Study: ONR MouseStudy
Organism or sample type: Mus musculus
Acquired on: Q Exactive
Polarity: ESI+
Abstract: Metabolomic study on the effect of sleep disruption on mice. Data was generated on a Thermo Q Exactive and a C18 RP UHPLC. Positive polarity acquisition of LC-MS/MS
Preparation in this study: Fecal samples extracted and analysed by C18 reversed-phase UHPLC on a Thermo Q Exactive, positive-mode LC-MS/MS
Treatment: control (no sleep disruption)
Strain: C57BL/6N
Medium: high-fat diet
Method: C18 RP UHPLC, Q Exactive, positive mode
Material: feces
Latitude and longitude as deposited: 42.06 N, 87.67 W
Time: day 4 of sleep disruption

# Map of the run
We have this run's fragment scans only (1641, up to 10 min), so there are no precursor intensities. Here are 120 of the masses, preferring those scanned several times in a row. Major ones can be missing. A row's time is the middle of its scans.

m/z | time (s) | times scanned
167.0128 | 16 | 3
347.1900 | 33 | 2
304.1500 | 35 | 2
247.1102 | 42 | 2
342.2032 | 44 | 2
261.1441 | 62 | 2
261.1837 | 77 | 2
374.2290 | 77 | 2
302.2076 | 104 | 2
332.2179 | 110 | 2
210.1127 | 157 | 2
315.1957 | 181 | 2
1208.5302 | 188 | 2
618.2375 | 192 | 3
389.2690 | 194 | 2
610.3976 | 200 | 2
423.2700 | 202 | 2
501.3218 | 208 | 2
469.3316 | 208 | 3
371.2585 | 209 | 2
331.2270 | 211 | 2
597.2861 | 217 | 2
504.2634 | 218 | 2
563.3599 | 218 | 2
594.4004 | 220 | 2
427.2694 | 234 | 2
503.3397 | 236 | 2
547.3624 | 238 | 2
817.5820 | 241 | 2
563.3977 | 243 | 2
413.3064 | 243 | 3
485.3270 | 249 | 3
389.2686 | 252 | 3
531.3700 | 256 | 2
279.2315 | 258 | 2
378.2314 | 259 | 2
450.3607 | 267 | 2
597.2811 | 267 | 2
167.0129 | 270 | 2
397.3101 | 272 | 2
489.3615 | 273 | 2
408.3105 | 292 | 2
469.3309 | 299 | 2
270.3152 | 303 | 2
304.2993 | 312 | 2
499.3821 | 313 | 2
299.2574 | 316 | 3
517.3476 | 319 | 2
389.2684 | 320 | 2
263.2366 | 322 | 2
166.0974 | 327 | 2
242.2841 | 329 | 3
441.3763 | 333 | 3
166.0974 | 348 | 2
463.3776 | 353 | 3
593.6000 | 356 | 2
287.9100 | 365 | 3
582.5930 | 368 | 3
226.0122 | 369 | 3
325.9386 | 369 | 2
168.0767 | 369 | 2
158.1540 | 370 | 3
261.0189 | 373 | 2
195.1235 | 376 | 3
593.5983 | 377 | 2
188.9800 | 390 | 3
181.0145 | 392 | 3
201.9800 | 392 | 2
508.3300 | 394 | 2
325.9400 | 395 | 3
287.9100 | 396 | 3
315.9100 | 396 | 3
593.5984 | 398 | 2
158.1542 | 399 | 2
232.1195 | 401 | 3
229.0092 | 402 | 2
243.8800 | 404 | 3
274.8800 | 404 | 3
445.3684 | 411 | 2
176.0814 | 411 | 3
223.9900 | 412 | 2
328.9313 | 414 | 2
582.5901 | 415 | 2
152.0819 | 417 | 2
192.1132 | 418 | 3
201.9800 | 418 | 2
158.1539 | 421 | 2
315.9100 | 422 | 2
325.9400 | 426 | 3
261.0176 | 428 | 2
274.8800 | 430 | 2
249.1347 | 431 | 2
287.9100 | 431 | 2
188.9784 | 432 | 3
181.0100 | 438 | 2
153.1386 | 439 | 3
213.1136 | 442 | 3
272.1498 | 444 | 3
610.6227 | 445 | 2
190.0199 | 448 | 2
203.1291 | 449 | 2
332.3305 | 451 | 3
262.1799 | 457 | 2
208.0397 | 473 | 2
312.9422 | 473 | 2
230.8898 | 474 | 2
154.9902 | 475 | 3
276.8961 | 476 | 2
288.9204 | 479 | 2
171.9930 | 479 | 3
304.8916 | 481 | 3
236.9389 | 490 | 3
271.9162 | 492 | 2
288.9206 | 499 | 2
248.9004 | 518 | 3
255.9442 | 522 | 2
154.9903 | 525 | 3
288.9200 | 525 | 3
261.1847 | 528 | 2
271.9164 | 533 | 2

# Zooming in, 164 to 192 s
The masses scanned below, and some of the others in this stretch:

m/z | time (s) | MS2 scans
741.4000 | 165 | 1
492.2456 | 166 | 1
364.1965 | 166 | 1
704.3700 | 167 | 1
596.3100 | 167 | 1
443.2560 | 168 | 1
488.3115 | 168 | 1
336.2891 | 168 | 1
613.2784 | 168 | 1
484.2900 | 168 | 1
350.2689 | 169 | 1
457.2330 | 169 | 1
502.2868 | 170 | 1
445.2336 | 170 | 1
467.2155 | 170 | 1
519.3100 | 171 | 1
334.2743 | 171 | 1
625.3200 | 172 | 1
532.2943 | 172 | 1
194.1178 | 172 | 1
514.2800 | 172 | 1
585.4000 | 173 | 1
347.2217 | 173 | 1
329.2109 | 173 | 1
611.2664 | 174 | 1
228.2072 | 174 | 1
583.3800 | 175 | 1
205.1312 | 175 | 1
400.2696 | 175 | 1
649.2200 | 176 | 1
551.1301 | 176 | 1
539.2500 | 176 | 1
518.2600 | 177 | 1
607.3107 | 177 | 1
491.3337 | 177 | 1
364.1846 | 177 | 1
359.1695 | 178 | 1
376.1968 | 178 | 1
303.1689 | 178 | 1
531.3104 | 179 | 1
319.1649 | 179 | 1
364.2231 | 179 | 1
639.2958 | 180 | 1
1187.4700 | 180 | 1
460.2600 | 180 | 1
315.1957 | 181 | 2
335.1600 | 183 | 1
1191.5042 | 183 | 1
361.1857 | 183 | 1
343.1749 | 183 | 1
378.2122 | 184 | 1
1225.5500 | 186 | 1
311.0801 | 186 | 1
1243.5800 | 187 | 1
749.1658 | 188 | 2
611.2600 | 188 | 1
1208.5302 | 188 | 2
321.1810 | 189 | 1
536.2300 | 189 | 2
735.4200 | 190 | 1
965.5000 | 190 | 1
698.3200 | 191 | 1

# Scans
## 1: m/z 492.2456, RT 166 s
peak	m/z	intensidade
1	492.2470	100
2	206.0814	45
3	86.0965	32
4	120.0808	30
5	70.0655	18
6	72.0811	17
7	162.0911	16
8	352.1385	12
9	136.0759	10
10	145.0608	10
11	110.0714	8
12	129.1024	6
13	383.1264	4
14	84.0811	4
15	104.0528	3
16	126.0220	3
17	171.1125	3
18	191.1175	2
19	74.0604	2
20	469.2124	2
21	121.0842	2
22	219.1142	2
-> Fragments with one fitting formula: 145.0608 C5H9N2O3+, 120.0808 C8H10N+, 86.0965 C5H12N+, 72.0811 C4H10N+, 70.0655 C4H8N+. Commonly read as 120.0808 (phenylalanine immonium), 86.0965 (leucine or isoleucine immonium), 70.0655 (proline immonium), though other structures fit. No formula scored well. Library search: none.

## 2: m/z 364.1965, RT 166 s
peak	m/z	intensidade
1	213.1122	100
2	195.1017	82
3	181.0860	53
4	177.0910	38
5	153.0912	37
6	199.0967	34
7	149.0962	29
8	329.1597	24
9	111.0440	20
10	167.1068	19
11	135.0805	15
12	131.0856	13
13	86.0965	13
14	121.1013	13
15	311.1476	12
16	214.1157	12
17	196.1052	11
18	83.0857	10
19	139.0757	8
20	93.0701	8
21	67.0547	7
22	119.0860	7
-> Mass differences fit H2O + NH3 to 329.1597. Assigned product ions: 213.1122 C11H17O4+, 195.1017 C11H15O3+, 181.0860 C10H13O3+, 177.0910 C11H13O2+. C16H30NO8+; most likely C16H26O8 as [M+NH4]+. No structure assigned. Confidence 0.86.

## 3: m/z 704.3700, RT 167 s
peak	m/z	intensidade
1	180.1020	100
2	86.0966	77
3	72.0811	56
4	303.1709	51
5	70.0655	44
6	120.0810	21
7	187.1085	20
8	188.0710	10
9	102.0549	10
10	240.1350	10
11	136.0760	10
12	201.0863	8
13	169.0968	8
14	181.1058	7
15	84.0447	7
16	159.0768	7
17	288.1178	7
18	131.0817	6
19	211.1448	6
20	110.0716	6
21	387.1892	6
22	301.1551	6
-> Fragments with one fitting formula: 120.0810 C8H10N+, 102.0549 C4H8NO2+, 86.0966 C5H12N+, 72.0811 C4H10N+, 70.0655 C4H8N+. Commonly read as 120.0810 (phenylalanine immonium), 86.0966 (leucine or isoleucine immonium), 70.0655 (proline immonium), though other structures fit. No formula scored well. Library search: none.

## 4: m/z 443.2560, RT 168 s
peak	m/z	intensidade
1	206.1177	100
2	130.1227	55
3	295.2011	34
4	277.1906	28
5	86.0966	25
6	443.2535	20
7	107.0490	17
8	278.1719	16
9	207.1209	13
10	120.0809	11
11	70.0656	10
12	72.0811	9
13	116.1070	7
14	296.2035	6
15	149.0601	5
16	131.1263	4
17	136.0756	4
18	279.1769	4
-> Assigned ions: 295.2011 C16H27N2O3+, 277.1906 C16H25N2O2+, 206.1177 C12H16NO2+, 130.1227 C7H16NO+, 107.0490 C7H7O+, 86.0966 C5H12N+. C25H35N2O5+; most likely C25H34N2O5 as [M+H]+. No structure assigned. Confidence 0.81.
Candidates for C25H34N2O5 [M+H]+, with the chance of each: O=C(CCc1ccc(O)cc1)NCCCN(CCCCO)C(=O)CCc1ccc(O)cc1 (in silico) 0.18 | something else 0.82

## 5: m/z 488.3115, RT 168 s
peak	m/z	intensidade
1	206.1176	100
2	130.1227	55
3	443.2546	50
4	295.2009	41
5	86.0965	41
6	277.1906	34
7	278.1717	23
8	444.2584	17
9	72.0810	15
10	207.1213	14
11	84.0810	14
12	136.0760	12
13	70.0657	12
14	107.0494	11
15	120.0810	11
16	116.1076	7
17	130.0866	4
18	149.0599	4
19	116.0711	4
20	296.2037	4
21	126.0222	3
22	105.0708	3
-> Mass differences fit C2H7N to 443.2546. Fragments with one fitting formula: 136.0760 C8H10NO+, 86.0965 C5H12N+, 84.0810 C5H10N+, 72.0810 C4H10N+, 70.0657 C4H8N+. Commonly read as 86.0965 (leucine or isoleucine immonium), though other structures fit. Tentative formulas, best first: C27H42N3O5+, score 0.14. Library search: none.

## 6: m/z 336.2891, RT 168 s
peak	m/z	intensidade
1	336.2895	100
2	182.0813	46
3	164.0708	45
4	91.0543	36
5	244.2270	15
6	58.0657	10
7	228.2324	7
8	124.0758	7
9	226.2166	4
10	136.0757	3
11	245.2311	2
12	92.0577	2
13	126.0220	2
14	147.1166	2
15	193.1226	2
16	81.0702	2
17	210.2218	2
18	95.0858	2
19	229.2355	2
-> Assigned product ions: 244.2270 C14H30NO2+, 91.0543 C7H7+. The ion is C21H38NO2+.

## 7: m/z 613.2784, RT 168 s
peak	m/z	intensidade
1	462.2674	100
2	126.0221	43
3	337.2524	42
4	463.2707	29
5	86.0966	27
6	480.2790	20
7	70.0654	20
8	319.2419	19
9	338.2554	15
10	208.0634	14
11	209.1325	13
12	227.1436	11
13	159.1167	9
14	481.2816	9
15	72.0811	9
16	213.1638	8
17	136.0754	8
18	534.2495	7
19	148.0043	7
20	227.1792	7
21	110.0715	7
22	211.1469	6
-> Peaks explained: 462.2674 C22H40NO9+, 126.0221 C2H8NO3S+. Tentatively 3-Sulfocholyltaurine, CC(CCC(=O)NCCS(=O)(=O)O)C1CCC2C3C(O)CC4CC(OS(=O)(=O)O)CCC4(C)C3CC(O)C12C or a related isomer (C26H45NO10S2, [M+NH4]+). Confidence 0.52. Likely class: Steroids and steroid derivatives.
Candidates for C26H45NO10S2 [M+NH4]+, with the chance of each: 3-Sulfocholyltaurine, CC(CCC(=O)NCCS(=O)(=O)O)C1CCC2C3C(O)CC4CC(OS(=O)(=O)O)CCC4(C)C3CC(O)C12C 0.28 | CC(CCC(=O)NCCS(=O)(=O)O)C1CCC2C3C(OS(=O)(=O)O)CC4CC(O)CCC4(C)C3CC(O)C12C 0.14 | CC(CCC(=O)NCCS(=O)(=O)O)C1CCC2C3C(O)CC4CC(O)CCC4(C)C3CC(OS(=O)(=O)O)C12C (in silico) 0.03 | something else 0.55

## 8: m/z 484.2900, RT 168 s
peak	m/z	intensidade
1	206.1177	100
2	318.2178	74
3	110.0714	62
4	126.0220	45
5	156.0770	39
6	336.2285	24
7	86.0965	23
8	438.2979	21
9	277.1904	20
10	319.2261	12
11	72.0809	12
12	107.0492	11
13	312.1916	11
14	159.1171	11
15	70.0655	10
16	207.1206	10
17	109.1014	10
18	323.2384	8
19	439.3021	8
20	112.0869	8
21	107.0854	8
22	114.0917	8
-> Fragments with one fitting formula: 159.1171 C12H15+, 109.1014 C8H13+, 86.0965 C5H12N+, 72.0809 C4H10N+, 70.0655 C4H8N+. Commonly read as 86.0965 (leucine or isoleucine immonium), though other structures fit. No formula scored well. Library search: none.

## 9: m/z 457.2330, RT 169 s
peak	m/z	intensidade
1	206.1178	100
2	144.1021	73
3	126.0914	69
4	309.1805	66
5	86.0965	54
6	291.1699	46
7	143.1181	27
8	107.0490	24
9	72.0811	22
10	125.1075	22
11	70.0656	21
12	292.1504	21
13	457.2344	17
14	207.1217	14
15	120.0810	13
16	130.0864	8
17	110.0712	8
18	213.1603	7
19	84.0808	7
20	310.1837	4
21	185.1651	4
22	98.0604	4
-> Fragments: 309.1805 C16H25N2O4+, 206.1178 C12H16NO2+, 144.1021 C7H14NO2+, 126.0914 C7H12NO+. Tentative composition C25H33N2O6+. Confidence 0.50.
Candidates for C25H32N2O6 [M+H]+, with the chance of each: O=C(O)CCCN(CCCNC(=O)CCc1ccc(O)cc1)C(=O)CCc1ccc(O)cc1 (in silico) 0.12 | something else 0.88

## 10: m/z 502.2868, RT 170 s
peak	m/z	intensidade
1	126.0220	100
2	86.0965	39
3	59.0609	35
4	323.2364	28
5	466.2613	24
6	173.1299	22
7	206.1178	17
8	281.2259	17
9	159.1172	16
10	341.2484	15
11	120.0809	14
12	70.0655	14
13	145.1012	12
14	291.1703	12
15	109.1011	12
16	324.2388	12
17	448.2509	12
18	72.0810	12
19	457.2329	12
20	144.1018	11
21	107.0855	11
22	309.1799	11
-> Tentative composition C25H44NO7S+. A better scan would help confirm this. Confidence 0.55.
Candidates for C25H43NO7S [M+H]+, with the chance of each: CC(CC(=O)NCCS(=O)(=O)O)C1CCC2C3C(O)C(O)C4CC(O)CCC4(C)C3CCC12C (in silico) 0.07 | CC(CC(=O)NCCS(=O)(=O)O)C1CCC2C3C(O)CC4CC(O)CCC4(C)C3CC(O)C12C 0.03 | something else 0.90

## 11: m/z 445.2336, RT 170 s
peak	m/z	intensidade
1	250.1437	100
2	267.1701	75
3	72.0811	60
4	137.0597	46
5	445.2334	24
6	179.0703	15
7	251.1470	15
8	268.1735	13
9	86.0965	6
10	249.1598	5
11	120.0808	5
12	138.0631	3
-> Fragment formulas: 267.1701 C14H23N2O3+, 250.1437 C14H20NO3+, 179.0703 C10H11O3+, 137.0597 C8H9O2+, 86.0965 C5H12N+, 72.0811 C4H10N+. [M+H]+ of C24H32N2O6; best candidate, uncertain: JBIR-94, COc1cc(CCC(=O)NCCCCNC(=O)CCc2ccc(O)c(OC)c2)ccc1O. Confidence 0.70. Likely class: Phenols.
Candidates for C24H32N2O6 [M+H]+, with the chance of each: JBIR-94, COc1cc(CCC(=O)NCCCCNC(=O)CCc2ccc(O)c(OC)c2)ccc1O 0.70 | something else 0.30

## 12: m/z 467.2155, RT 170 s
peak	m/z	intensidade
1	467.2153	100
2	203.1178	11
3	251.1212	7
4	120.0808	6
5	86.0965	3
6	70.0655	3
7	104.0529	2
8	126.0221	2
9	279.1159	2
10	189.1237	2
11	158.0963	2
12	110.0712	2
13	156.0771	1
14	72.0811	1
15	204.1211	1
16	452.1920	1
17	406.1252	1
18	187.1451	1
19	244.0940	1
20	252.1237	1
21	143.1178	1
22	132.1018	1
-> Comes out with scan 11, and together they fit one molecule, C24H32N2O6, as [M+H]+ there and [M+Na]+ here. [M+Na]+ of C24H32N2O6; best candidate, uncertain: JBIR-94, COc1cc(CCC(=O)NCCCCNC(=O)CCc2ccc(O)c(OC)c2)ccc1O. Another ion of the same compound would help confirm this. Confidence 0.51.

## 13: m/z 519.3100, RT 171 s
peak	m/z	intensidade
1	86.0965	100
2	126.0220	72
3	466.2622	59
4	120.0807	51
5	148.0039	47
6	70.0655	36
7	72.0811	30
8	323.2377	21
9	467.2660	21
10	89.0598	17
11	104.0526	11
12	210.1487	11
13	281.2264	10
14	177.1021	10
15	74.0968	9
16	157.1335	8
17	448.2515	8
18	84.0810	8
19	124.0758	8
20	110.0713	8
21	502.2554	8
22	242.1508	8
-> Fragment formulas: 466.2622 C25H40NO5S+, 126.0220 C2H8NO3S+, 86.0965 C5H12N+. Tentative composition C25H47N2O7S+. Confidence 0.63.
Candidates for C25H43NO7S [M+NH4]+, with the chance of each: CC(CC(=O)NCCS(=O)(=O)O)C1CCC2C3C(O)C(O)C4CC(O)CCC4(C)C3CCC12C (in silico) 0.11 | something else 0.89

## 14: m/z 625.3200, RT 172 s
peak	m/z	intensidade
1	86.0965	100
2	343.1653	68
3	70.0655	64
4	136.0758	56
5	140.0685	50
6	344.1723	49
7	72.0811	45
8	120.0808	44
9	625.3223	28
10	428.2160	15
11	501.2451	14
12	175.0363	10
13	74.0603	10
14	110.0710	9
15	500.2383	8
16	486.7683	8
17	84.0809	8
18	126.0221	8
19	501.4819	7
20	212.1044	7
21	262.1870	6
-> Tentative composition C28H45N6O10+. The call may need more than this one scan. Confidence 0.62.
Candidates for C28H44N6O10 [M+H]+, with the chance of each: CC(NC(=O)C(NC(=O)C(NC(=O)C(NC(=O)C(Cc1ccccc1)NC(=O)C(N)CO)C(C)C)C(C)O)C(C)O)C(=O)O (in silico) 0.11 | something else 0.89

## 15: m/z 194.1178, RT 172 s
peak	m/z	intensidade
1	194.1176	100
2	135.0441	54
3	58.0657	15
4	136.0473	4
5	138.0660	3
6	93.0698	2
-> Mass differences fit C3H9N to 135.0441. Assigned ions: 135.0441 C8H7O2+, 93.0698 C7H9+, 58.0657 C3H8N+. C11H16NO2+; most likely C11H16NO2 as [M]+. No structure assigned. Confidence 0.85.
Candidates for C11H16NO2 [M]+, with the chance of each: (4-carboxyphenyl)methyl-trimethylazanium, C[N+](C)(C)Cc1ccc(C(=O)O)cc1 0.56 | (3-carboxyphenyl)methyl-trimethylazanium, C[N+](C)(C)Cc1cccc(C(=O)O)c1 0.06 | something else 0.38

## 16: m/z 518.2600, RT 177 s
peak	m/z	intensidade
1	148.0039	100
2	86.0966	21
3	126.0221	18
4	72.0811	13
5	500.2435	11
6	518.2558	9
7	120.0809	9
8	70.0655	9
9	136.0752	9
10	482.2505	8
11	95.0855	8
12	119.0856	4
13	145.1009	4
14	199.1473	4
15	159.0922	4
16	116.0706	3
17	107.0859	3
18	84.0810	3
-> Fragments with one fitting formula: 120.0809 C8H10N+, 95.0855 C7H11+, 86.0966 C5H12N+, 72.0811 C4H10N+, 70.0655 C4H8N+. Commonly read as 86.0966 (leucine or isoleucine immonium), though other structures fit. No formula scored well. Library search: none.

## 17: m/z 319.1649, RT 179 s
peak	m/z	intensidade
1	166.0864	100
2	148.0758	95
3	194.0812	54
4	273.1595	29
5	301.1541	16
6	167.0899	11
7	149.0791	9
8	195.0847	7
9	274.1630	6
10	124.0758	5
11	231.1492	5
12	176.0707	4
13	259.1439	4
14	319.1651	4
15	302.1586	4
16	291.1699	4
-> Assigned product ions: 301.1541 C17H21N2O3+, 273.1595 C16H21N2O2+, 194.0812 C10H12NO3+, 166.0864 C9H12NO2+, 148.0758 C9H10NO+, 124.0758 C7H10NO+. The ion is C17H23N2O4+. Confidence 1.00.

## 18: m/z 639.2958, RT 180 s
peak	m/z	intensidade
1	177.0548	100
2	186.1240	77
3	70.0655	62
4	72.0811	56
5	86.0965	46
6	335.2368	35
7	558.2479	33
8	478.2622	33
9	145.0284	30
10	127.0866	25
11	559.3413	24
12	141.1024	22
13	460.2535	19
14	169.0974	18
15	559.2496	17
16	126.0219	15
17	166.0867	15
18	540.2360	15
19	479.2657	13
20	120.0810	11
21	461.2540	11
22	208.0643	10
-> Mass differences fit SO3 to 559.3413. Fragments with one fitting formula: 120.0810 C8H10N+, 86.0965 C5H12N+, 72.0811 C4H10N+, 70.0655 C4H8N+. Commonly read as 86.0965 (leucine or isoleucine immonium), 70.0655 (proline immonium), though other structures fit. No formula scored well. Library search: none.

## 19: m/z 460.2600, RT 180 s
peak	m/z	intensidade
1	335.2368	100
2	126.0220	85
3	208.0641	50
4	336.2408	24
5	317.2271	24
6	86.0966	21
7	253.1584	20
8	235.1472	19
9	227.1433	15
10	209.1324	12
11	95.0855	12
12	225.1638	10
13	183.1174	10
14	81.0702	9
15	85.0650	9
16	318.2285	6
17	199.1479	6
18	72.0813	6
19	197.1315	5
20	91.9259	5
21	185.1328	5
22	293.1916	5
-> Fragments with one fitting formula: 95.0855 C7H11+, 86.0966 C5H12N+, 81.0702 C6H9+, 72.0813 C4H10N+. Commonly read as 86.0966 (leucine or isoleucine immonium), though other structures fit. Tentative formulas, best first: C28H34N3O3+, score 0.32. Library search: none.

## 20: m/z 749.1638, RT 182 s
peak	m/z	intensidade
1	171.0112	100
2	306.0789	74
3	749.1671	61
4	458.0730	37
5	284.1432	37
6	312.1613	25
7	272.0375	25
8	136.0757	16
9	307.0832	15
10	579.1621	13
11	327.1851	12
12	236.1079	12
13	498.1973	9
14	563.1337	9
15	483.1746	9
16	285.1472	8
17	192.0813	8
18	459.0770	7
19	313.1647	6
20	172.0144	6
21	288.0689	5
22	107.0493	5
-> Fragment formulas: 306.0789 C15H16NO4S+, 284.1432 C21H18N+, 272.0375 C14H10NO3S+, 171.0112 C7H7O3S+. Acid Blue 9, C37H36N2O9S3, [M+H]+, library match (level 2). SMILES CCN(Cc1cccc(S(=O)(=O)[O-])c1)c1ccc(C(=C2C=CC(=[N+](CC)Cc3cccc(S(=O)(=O)O)c3)C=C2)c2ccccc2S(=O)(=O)O)cc1. (Benzenoids / Benzene and substituted derivatives)

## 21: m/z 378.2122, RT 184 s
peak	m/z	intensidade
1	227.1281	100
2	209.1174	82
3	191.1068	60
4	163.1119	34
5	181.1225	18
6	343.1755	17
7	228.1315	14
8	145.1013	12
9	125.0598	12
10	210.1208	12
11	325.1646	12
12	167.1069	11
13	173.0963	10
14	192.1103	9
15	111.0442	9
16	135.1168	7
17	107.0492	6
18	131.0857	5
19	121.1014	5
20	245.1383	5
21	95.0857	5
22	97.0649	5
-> Assigned product ions: 227.1281 C12H19O4+, 191.1068 C12H15O2+, 163.1119 C11H15O+. C17H32NO8+; most likely C17H28O8 as [M+NH4]+. No structure assigned. Confidence 0.97.

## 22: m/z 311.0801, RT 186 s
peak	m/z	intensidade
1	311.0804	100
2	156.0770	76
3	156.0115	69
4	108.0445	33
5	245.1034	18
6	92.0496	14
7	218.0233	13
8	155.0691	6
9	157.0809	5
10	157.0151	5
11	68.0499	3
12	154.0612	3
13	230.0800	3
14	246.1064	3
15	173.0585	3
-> Assigned product ions: 245.1034 C12H13N4O2+, 218.0233 C6H8N3O4S+, 156.0770 C6H10N3O2+, 156.0115 C6H6NO2S+, 108.0445 C6H6NO+, 92.0496 C6H6N+. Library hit: Sulfadimethoxine; C12H14N4O4S; [M+H]+; COc1cc(NS(=O)(=O)c2ccc(N)cc2)nc(OC)n1. Ambiguous: Sulfadoxine (COc1ncnc(NS(=O)(=O)c2ccc(N)cc2)c1OC) fits too. Class: Benzene and substituted derivatives.

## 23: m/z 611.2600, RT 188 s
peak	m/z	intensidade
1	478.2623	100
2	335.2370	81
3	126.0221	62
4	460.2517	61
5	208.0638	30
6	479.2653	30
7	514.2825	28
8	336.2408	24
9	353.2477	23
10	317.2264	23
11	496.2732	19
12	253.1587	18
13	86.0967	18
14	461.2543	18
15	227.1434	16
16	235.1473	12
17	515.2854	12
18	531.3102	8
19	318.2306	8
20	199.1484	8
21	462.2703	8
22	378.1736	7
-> Fragments with one fitting formula: 86.0967 C5H12N+. Commonly read as 86.0967 (leucine or isoleucine immonium), though other structures fit. No formula scored well. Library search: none.

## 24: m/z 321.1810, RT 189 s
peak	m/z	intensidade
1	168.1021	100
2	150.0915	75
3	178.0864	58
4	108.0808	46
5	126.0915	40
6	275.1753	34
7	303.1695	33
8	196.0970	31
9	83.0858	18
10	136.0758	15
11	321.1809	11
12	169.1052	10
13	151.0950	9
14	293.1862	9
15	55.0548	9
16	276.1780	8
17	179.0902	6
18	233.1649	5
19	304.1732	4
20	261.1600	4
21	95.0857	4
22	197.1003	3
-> Assigned product ions: 178.0864 C10H12NO2+, 168.1021 C9H14NO2+, 150.0915 C9H12NO+. C17H25N2O4+; most likely C17H24N2O4 as [M+H]+. No structure assigned. Confidence 0.92.

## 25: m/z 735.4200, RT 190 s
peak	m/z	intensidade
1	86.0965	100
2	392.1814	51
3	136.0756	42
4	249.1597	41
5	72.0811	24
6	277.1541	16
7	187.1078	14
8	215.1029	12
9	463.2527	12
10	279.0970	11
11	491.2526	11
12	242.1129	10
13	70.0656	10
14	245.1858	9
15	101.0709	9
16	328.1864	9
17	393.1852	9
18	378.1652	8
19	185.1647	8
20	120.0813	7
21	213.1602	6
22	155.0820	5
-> Fragments with one fitting formula: 120.0813 C8H10N+, 101.0709 C4H9N2O+, 86.0965 C5H12N+, 72.0811 C4H10N+, 70.0656 C4H8N+. Commonly read as 86.0965 (leucine or isoleucine immonium), though other structures fit. No formula scored well. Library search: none.

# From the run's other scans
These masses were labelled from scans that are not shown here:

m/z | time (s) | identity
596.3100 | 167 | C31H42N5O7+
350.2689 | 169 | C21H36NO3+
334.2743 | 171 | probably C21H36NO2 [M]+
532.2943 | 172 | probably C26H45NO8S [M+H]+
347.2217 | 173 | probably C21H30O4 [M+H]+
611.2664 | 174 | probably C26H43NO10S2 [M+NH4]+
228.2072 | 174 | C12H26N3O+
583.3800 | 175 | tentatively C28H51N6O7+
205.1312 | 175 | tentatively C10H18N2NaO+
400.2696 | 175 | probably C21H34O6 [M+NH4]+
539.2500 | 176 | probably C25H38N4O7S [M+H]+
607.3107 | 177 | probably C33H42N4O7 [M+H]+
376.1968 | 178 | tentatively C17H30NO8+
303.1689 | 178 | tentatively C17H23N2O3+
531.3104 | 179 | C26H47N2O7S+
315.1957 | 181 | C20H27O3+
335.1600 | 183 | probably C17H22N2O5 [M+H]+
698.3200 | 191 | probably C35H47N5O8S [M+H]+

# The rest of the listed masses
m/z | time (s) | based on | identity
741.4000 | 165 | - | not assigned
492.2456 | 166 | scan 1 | not assigned
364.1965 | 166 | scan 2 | probably C16H26O8 [M+NH4]+
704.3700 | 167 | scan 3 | not assigned
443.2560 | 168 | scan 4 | probably C25H34N2O5 [M+H]+
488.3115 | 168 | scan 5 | not assigned
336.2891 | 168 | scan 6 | probably C21H38NO2+
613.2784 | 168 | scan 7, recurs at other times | tentatively 3-Sulfocholyltaurine or an isomer, C26H45NO10S2 [M+NH4]+ (perhaps background, or a peak's tail)
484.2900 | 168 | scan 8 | not assigned
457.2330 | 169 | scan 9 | tentatively C25H33N2O6+
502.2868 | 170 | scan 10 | tentatively C25H44NO7S+
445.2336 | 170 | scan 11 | tentatively JBIR-94, C24H32N2O6 [M+H]+
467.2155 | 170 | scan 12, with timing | probably [M+Na]+ of the molecule that gives 445.2336 (tentatively JBIR-94)
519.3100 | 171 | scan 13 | tentatively C25H47N2O7S+
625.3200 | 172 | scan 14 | tentatively C28H45N6O10+
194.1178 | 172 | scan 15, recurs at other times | probably C11H16NO2 [M]+ (perhaps background, or a peak's tail)
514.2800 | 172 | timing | probably [M+H-H2O]+ of the molecule that gives 532.2943 (C26H45NO8S)
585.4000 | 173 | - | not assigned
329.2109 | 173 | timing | probably [M+H-H2O]+ of the molecule that gives 347.2217 (C21H30O4)
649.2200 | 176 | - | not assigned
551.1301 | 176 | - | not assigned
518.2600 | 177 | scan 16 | not assigned
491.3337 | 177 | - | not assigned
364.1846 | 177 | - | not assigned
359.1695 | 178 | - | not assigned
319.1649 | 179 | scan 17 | C17H23N2O4+
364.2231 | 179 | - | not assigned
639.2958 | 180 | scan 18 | not assigned
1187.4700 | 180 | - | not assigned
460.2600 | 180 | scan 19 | not assigned
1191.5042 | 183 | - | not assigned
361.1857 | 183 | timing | probably [M+H]+ of the molecule that gives 378.2122 (C17H28O8)
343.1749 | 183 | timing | probably [M+H-H2O]+ of the molecule that gives 378.2122 (C17H28O8)
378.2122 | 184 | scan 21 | probably C17H28O8 [M+NH4]+
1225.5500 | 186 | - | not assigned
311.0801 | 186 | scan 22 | putatively Sulfadimethoxine or an isomer, C12H14N4O4S [M+H]+, often an added standard
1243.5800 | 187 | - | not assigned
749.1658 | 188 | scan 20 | putatively Acid Blue 9, C37H36N2O9S3 [M+H]+, usually a lab contaminant
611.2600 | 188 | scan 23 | not assigned
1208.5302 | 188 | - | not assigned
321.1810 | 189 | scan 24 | probably C17H24N2O4 [M+H]+
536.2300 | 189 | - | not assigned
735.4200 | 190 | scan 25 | not assigned
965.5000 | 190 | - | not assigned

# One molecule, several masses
- At 170 s, 2 masses probably come from one molecule, tentatively JBIR-94 (C24H32N2O6): 445.2336 [M+H]+ and 467.2155 [M+Na]+.
- At 172 s, 2 masses probably come from one molecule, C26H45NO8S: 532.2943 [M+H]+ and 514.2800 [M+H-H2O]+.
- At 173 s, 2 masses probably come from one molecule, C21H30O4: 347.2217 [M+H]+ and 329.2109 [M+H-H2O]+.
- At 184 s, 3 masses probably come from one molecule, C17H28O8: 378.2122 [M+NH4]+, 361.1857 [M+H]+ and 343.1749 [M+H-H2O]+.